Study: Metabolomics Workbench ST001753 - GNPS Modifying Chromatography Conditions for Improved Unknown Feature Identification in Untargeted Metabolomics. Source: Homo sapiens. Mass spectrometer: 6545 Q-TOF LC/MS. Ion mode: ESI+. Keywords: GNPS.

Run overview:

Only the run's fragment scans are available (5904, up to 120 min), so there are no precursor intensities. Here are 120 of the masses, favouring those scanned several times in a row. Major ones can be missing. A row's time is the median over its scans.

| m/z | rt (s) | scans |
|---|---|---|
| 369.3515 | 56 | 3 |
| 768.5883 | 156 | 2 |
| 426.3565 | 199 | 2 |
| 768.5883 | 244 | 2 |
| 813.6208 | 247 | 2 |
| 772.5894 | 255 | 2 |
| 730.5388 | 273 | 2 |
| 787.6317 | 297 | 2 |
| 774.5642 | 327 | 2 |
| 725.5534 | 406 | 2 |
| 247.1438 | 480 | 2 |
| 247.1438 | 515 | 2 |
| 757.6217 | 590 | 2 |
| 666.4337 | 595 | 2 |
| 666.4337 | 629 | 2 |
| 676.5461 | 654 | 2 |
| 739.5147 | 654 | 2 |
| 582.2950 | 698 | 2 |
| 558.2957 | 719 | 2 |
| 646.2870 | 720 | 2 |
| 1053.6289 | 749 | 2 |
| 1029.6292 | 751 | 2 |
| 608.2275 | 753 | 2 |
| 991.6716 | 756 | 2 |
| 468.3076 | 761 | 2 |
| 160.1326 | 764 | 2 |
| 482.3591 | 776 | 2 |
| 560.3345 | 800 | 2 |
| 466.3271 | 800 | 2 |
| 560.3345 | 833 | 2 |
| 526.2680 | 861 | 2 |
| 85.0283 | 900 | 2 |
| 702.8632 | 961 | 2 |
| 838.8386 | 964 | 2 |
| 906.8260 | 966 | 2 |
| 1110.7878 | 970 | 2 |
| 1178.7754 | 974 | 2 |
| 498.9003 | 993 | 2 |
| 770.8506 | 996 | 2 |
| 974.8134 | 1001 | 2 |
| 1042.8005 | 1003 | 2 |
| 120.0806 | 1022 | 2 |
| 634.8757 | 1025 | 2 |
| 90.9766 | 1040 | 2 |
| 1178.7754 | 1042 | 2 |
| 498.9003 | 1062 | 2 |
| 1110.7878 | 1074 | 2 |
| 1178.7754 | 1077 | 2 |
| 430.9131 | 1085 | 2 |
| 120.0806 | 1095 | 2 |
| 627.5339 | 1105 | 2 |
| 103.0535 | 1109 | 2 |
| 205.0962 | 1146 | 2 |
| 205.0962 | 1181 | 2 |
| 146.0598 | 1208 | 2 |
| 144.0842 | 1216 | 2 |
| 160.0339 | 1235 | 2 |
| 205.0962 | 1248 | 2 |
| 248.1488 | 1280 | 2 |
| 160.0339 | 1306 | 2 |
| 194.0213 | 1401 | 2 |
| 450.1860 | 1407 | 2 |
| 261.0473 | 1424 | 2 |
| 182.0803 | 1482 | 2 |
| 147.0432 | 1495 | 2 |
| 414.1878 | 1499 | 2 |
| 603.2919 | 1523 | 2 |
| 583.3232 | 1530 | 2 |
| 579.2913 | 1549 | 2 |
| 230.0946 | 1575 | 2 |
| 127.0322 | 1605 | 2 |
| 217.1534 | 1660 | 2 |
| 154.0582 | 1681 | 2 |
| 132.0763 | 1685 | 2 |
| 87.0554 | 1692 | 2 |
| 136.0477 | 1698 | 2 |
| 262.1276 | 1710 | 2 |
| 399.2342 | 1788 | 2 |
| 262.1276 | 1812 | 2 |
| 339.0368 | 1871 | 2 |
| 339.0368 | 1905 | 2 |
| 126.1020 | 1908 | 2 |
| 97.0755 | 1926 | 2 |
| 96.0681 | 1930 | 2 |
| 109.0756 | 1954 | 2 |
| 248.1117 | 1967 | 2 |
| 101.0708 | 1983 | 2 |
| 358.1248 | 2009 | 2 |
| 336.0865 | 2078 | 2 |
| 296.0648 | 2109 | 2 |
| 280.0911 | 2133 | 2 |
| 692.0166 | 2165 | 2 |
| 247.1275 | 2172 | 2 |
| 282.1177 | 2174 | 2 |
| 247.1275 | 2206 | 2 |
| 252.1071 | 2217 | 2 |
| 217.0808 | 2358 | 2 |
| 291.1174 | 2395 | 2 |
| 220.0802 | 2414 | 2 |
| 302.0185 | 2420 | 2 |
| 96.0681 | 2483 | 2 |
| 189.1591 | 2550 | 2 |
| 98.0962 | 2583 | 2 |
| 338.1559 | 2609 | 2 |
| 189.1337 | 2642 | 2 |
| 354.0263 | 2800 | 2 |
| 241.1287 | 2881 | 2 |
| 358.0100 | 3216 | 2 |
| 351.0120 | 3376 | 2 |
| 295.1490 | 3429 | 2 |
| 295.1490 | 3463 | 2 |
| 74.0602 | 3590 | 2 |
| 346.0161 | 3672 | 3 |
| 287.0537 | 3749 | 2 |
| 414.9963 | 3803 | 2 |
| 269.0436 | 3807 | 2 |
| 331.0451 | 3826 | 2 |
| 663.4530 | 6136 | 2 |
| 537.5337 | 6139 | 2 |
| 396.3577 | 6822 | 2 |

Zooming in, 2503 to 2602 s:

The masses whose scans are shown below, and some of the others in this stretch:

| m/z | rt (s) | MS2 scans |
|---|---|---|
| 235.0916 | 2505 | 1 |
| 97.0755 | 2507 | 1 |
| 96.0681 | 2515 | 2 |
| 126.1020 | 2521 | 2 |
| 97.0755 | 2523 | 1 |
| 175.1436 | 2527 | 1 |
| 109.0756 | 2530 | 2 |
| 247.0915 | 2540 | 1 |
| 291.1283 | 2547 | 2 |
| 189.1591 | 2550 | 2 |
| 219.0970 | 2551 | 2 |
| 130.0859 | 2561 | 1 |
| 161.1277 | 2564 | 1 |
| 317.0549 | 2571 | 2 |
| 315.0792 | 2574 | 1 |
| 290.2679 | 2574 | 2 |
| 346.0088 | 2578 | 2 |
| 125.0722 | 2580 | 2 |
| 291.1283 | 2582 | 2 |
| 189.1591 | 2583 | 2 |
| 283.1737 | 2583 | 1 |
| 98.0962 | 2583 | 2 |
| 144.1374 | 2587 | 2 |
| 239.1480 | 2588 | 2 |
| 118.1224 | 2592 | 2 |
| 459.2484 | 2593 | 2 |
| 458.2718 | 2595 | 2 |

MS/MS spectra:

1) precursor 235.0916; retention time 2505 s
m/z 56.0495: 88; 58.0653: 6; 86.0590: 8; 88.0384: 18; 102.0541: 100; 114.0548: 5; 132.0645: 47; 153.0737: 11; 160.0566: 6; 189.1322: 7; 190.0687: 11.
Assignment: [M+H]+ of C8H14N2O6; a weak lead is Ethylenediaminetriacetic acid, O=C(O)CNCCN(CC(=O)O)CC(=O)O or something close to it. (p = 0.52). Class: Carboxylic acids and derivatives.
Peaks:
- 56.0495 C3H6N+
- 58.0653 C3H8N+
- 86.0590 C4H8NO+
- 88.0384 C3H6NO2+
- 102.0541 C4H8NO2+
- 114.0548 C5H8NO2+
- 132.0645 C5H10NO3+
Candidates for C8H14N2O6 [M+H]+, with the chance of each:
- 40% Ethylenediaminetriacetic acid, O=C(O)CNCCN(CC(=O)O)CC(=O)O
- 60% not listed

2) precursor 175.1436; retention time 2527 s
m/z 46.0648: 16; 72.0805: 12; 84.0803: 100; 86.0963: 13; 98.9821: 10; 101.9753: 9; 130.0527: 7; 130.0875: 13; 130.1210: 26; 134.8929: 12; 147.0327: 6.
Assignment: Tentative composition C8H19N2O2+. The call may need more than this one scan. (p = 0.59).
Peaks:
- 46.0648 C2H8N+
- 72.0805 C4H10N+
- 84.0803 C5H10N+ (loss of C3H9NO2)
- 86.0963 C5H12N+ (loss of C3H7NO2)

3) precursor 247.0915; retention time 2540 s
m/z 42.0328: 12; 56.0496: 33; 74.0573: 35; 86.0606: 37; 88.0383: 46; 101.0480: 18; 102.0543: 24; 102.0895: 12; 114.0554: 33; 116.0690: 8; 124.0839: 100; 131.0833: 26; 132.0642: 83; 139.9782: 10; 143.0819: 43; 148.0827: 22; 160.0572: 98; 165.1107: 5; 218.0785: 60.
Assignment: C9H15N2O6+; most likely C9H14N2O6 as [M+H]+. No structure assigned.

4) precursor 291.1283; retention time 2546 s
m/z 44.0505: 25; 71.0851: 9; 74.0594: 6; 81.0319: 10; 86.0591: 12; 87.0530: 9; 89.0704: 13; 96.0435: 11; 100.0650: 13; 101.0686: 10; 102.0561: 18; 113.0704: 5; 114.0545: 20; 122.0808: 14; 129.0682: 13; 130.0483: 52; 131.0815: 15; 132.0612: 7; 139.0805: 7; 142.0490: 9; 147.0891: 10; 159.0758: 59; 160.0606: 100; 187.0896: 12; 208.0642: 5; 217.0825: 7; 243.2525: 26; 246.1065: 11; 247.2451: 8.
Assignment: C10H19N4O6+; most likely C10H18N4O6 as [M+H]+. No structure assigned. (p = 0.94). Class: Carboxylic acids and derivatives.
Peaks:
- 44.0505 C2H6N+
- 71.0851 C5H11+
- 74.0594 C3H8NO+
- 86.0591 C4H8NO+
- 89.0704 C3H9N2O+
- 96.0435 C5H6NO+
- 102.0561 C4H8NO2+
- 113.0704 C5H9N2O+
- 114.0545 C5H8NO2+
- 122.0808 C4H12NO3+
- 131.0815 C5H11N2O2+
- 142.0490 C6H8NO3+
- 159.0758 C6H11N2O3+
- 160.0606 C6H10NO4+
- 217.0825 C8H13N2O5+ (loss of C2H6N2O)
- 246.1065 C9H16N3O5+ (loss of CH3NO)
Candidates for C10H18N4O6 [M+H]+, with the chance of each:
- 31% NC(=O)CN(CCN(CC(=O)O)CC(=O)O)CC(N)=O
- 15% NC(=O)CN(CCN(CC(N)=O)CC(=O)O)CC(=O)O
- 4% NC(=O)CN(CCN(CNC=O)CC(=O)O)COC=O
- 50% not listed

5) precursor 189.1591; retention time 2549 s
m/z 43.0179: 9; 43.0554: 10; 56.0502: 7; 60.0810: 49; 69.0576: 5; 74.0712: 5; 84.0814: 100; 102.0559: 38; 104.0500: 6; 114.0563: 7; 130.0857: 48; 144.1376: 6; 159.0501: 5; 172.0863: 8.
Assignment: Ion formula C9H21N2O2+; adduct and structure open. (p = 1.00). Class: Carboxylic acids and derivatives.
Peaks:
- 43.0179 C2H3O+
- 43.0554 C3H7+
- 56.0502 C3H6N+
- 60.0810 C3H10N+
- 84.0814 C5H10N+
- 102.0559 C4H8NO2+ (loss of C5H13N)
- 130.0857 C6H12NO2+ (loss of C3H9N)
- 144.1376 C8H18NO+ (loss of CH3NO)

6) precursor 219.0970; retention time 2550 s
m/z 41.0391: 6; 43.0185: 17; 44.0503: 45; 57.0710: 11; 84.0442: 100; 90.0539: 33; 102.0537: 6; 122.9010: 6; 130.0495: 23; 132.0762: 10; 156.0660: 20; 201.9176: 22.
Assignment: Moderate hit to Gamma-Glutamylalanine, CC(NC(=O)CCC(N)C(=O)O)C(=O)O; C8H14N2O5 as [M+H]+. The formula is firmer than the structure. Belongs to Carboxylic acids and derivatives.
Peaks:
- 41.0391 C3H5+
- 44.0503 C2H6N+
- 84.0442 C4H6NO+
- 90.0539 C3H8NO2+
- 102.0537 C4H8NO2+
- 130.0495 C5H8NO3+ (loss of C3H7NO2)
- 156.0660 C7H10NO3+ (loss of CH5NO2)

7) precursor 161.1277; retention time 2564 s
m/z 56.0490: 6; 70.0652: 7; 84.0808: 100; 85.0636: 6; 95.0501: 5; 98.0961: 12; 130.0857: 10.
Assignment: [M+H]+, C7H16N2O2, CNCCCCC(N)C(=O)O, N-Methyllysine [level 2]. (Organic acids and derivatives > Carboxylic acids and derivatives).
Peaks:
- 56.0490 C3H6N+
- 70.0652 C4H8N+ (loss of C3H9NO2)
- 84.0808 C5H10N+ (loss of C2H7NO2)
- 85.0636 C5H9O+ (loss of C2H8N2O)
- 98.0961 C6H12N+ (loss of CH5NO2)
- 130.0857 C6H12NO2+ (loss of CH5N)

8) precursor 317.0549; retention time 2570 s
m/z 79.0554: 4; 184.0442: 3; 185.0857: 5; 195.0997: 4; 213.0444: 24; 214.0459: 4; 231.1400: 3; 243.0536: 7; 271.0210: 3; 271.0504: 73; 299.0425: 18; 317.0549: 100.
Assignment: Mass differences fit CH2O2 to 271.0504. Fragments with one fitting formula: 79.0554 C6H7+. Candidate ion formulas, none certain: C10H13N4O6S+, score 0.42. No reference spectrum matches.

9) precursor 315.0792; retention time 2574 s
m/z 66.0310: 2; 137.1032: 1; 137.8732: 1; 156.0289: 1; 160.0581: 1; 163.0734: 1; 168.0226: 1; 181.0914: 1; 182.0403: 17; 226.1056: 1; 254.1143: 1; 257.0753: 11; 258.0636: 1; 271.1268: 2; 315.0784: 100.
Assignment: Likely EDTA, O=C(O)CN(CCN(CC(=O)O)CC(=O)O)CC(=O)O (C10H16N2O8, [M+Na]+).

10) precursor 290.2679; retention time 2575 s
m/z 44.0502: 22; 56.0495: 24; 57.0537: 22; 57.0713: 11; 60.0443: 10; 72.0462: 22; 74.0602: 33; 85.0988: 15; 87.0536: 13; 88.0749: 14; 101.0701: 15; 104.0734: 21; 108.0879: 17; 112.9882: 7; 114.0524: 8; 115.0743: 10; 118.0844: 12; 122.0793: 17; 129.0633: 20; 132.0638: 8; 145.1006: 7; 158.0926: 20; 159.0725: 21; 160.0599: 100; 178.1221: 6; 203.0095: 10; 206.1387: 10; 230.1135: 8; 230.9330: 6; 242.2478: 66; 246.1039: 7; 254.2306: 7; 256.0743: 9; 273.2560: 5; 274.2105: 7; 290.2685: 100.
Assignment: Tentative composition C16H36NO3+.

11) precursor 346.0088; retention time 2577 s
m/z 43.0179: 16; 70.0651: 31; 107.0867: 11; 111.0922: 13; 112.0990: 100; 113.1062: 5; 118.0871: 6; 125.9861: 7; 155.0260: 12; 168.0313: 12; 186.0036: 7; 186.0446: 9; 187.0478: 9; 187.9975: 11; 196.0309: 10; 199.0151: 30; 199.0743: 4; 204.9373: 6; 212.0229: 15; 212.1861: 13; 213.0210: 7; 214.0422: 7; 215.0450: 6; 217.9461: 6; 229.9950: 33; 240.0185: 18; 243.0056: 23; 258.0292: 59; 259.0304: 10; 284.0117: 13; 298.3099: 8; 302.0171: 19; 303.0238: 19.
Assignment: Fragments with one fitting formula: 118.0871 C5H12NO2+, 111.0922 C6H11N2+, 107.0867 C8H11+, 70.0651 C4H8N+, 43.0179 C2H3O+. Often a marker: 70.0651 (proline immonium); isomers are possible. No confident formula. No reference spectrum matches.

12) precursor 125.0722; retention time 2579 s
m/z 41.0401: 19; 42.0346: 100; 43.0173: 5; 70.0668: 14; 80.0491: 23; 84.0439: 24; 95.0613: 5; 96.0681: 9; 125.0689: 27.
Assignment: Fragments with one fitting formula: 84.0439 C4H6NO+, 80.0491 C5H6N+, 43.0173 C2H3O+, 42.0346 C2H4N+. Often a marker: 84.0439 (glutamate or glutamine fragment); isomers are possible. No confident formula. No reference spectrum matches.

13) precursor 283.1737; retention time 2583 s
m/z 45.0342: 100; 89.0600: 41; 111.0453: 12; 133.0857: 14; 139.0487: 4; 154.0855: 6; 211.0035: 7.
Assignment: [M+H]+ of C12H26O7; best candidate, uncertain: Hexaethylene glycol, OCCOCCOCCOCCOCCOCCO. (p = 0.68). Class: Organooxygen compounds.
Peaks:
- 45.0342 C2H5O+
- 89.0600 C4H9O2+
- 133.0857 C6H13O3+
Candidates for C12H26O7 [M+H]+, with the chance of each:
- 68% Hexaethylene glycol, OCCOCCOCCOCCOCCOCCO
- 32% not listed

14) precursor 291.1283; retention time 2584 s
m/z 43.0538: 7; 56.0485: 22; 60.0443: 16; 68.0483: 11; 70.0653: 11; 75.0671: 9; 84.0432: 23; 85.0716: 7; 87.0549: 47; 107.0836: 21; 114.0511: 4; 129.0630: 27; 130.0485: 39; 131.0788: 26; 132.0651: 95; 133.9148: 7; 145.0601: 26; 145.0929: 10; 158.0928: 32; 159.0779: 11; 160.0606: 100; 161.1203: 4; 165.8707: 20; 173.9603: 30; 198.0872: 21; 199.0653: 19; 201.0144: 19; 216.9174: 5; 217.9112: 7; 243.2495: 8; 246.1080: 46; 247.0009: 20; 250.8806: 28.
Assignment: Tentative composition C10H19N4O6+. (p = 0.59).
Peaks:
- 43.0538 C3H7+
- 56.0485 C3H6N+
- 60.0443 C2H6NO+
- 68.0483 C4H6N+
- 70.0653 C4H8N+
- 87.0549 C3H7N2O+
- 132.0651 C5H10NO3+
- 145.0601 C5H9N2O3+
- 158.0928 C6H12N3O2+
- 160.0606 C6H10NO4+
- 198.0872 C8H12N3O3+ (loss of C2H7NO3)
- 246.1080 C9H16N3O5+ (loss of CH3NO)
Candidates for C10H18N4O6 [M+H]+, with the chance of each:
- 39% NC(=O)CN(CCN(CC(=O)O)CC(=O)O)CC(N)=O
- 6% NC(=O)CN(CCN(CC(N)=O)CC(=O)O)CC(=O)O
- 55% not listed

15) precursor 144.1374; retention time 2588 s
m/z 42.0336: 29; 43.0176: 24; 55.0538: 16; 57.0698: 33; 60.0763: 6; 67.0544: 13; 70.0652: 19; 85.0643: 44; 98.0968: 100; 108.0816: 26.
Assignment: Ion formula C8H18NO+; adduct and structure open. (p = 0.97).
Peaks:
- 42.0336 C2H4N+
- 43.0176 C2H3O+
- 55.0538 C4H7+ (loss of C4H11NO)
- 57.0698 C4H9+ (loss of C4H9NO)
- 67.0544 C5H7+
- 70.0652 C4H8N+ (loss of C4H10O)
- 85.0643 C5H9O+ (loss of C3H9N)
- 98.0968 C6H12N+ (loss of C2H6O)
Candidates for C8H18NO [M]+, with the chance of each:
- 15% CC(=O)C(C)C[N+](C)(C)C (in silico)
- 5% trimethyl(5-oxopentyl)azanium, C[N+](C)(C)CCCCC=O
- 4% CC(CC=O)C[N+](C)(C)C (in silico)
- 76% not listed

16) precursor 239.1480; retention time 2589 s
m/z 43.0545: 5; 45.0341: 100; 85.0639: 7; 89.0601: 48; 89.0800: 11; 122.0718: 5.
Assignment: [M+H]+ of C10H22O6; best candidate, uncertain: pentaethylene glycol, OCCOCCOCCOCCOCCO. (p = 0.61). Class: Organooxygen compounds. This scan alone may not settle the call.
Peaks:
- 43.0545 C3H7+
- 45.0341 C2H5O+
- 85.0639 C5H9O+
- 89.0601 C4H9O2+
Candidates for C10H22O6 [M+H]+, with the chance of each:
- 61% pentaethylene glycol, OCCOCCOCCOCCOCCO
- 39% not listed

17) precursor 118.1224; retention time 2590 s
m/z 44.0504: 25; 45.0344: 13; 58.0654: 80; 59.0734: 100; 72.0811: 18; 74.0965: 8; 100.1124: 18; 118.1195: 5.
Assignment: Likely N,N-Diethylethanolamine, CCN(CC)CCO (C6H15NO, [M+H]+). (p = 0.80). Class: Organonitrogen compounds.
Peaks:
- 44.0504 C2H6N+ (loss of C4H10O)
- 45.0344 C2H5O+ (loss of C4H11N)
- 58.0654 C3H8N+ (loss of C3H8O)
- 72.0811 C4H10N+ (loss of C2H6O)
- 74.0965 C4H12N+ (loss of C2H4O)
- 100.1124 C6H14N+ (loss of H2O)
Candidates for C6H15NO [M+H]+, with the chance of each:
- 80% N,N-Diethylethanolamine, CCN(CC)CCO
- 20% not listed

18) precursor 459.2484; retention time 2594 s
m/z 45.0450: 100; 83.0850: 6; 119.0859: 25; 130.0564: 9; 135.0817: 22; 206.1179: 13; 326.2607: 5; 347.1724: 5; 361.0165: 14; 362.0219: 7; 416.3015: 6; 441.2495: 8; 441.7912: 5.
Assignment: Fragments with one fitting formula: 119.0859 C9H11+, 83.0850 C6H11+. No confident formula. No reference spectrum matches.

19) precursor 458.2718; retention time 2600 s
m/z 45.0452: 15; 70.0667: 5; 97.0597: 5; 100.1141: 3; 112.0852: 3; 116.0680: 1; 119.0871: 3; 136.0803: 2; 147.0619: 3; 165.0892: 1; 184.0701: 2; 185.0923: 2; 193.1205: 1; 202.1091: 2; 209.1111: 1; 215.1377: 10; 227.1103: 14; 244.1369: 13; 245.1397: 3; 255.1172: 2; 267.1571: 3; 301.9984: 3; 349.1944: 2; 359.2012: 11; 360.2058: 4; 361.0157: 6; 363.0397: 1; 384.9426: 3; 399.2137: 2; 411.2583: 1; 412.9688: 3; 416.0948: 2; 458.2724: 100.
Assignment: C19H36N7O6+; most likely C19H35N7O6 as [M+H]+. No structure assigned. (p = 0.87). Class: Polypeptides. This scan alone may not settle the call.
Peaks:
- 165.0892 C6H9N6+
- 185.0923 C8H13N2O3+
- 193.1205 C8H13N6+
- 202.1091 C10H12N5+
- 359.2012 C14H27N6O5+ (loss of C5H9NO)
- 458.2724 C19H36N7O6+ (precursor)
Candidates for C19H35N7O6 [M+H]+, with the chance of each:
- 13% CC(C)C(NC(=O)C1CCCN1C(=O)C(CCCNC(=N)N)NC(=O)C(N)CO)C(=O)O (in silico)
- 87% not listed

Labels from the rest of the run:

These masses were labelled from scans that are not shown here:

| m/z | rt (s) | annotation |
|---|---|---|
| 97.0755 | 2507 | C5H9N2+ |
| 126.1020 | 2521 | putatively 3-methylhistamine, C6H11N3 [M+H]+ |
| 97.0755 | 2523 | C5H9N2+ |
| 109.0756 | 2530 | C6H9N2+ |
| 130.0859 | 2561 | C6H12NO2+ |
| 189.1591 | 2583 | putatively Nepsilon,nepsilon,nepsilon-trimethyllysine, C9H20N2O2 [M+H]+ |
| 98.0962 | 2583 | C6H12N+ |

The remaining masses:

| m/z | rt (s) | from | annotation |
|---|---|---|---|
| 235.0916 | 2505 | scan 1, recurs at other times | tentatively Ethylenediaminetriacetic acid or an isomer, C8H14N2O6 [M+H]+ (perhaps background, or a peak's tail) |
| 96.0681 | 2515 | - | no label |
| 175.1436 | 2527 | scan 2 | tentatively C8H19N2O2+ |
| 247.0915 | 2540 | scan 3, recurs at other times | probably C9H14N2O6 [M+H]+ (perhaps background, or a peak's tail) |
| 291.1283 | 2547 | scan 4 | probably C10H18N4O6 [M+H]+ |
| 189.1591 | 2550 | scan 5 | C9H21N2O2+ |
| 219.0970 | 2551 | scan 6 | tentatively Gamma-Glutamylalanine or an isomer, C8H14N2O5 [M+H]+ |
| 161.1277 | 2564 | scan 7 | putatively N-Methyllysine, C7H16N2O2 [M+H]+ |
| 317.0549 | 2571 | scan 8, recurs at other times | no label (perhaps background, or a peak's tail) |
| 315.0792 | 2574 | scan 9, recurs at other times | likely EDTA, C10H16N2O8 [M+Na]+, usually a lab contaminant (perhaps background, or a peak's tail) |
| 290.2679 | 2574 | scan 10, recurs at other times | tentatively C16H36NO3+ (perhaps background, or a peak's tail) |
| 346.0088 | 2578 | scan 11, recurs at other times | no label (perhaps background, or a peak's tail) |
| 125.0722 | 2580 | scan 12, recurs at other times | no label (perhaps background, or a peak's tail) |
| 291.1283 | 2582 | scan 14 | tentatively C10H19N4O6+ |
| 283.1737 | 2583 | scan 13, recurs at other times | tentatively Hexaethylene glycol, C12H26O7 [M+H]+, usually a lab contaminant (perhaps background, or a peak's tail) |
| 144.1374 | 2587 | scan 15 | C8H18NO+ |
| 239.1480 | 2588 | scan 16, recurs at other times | tentatively pentaethylene glycol, C10H22O6 [M+H]+, usually a lab contaminant (perhaps background, or a peak's tail) |
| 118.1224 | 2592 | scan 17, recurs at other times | likely N,N-Diethylethanolamine, C6H15NO [M+H]+, usually a lab contaminant (perhaps background, or a peak's tail) |
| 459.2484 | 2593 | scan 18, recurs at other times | no label (perhaps background, or a peak's tail) |
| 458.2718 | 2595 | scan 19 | probably C19H35N7O6 [M+H]+ |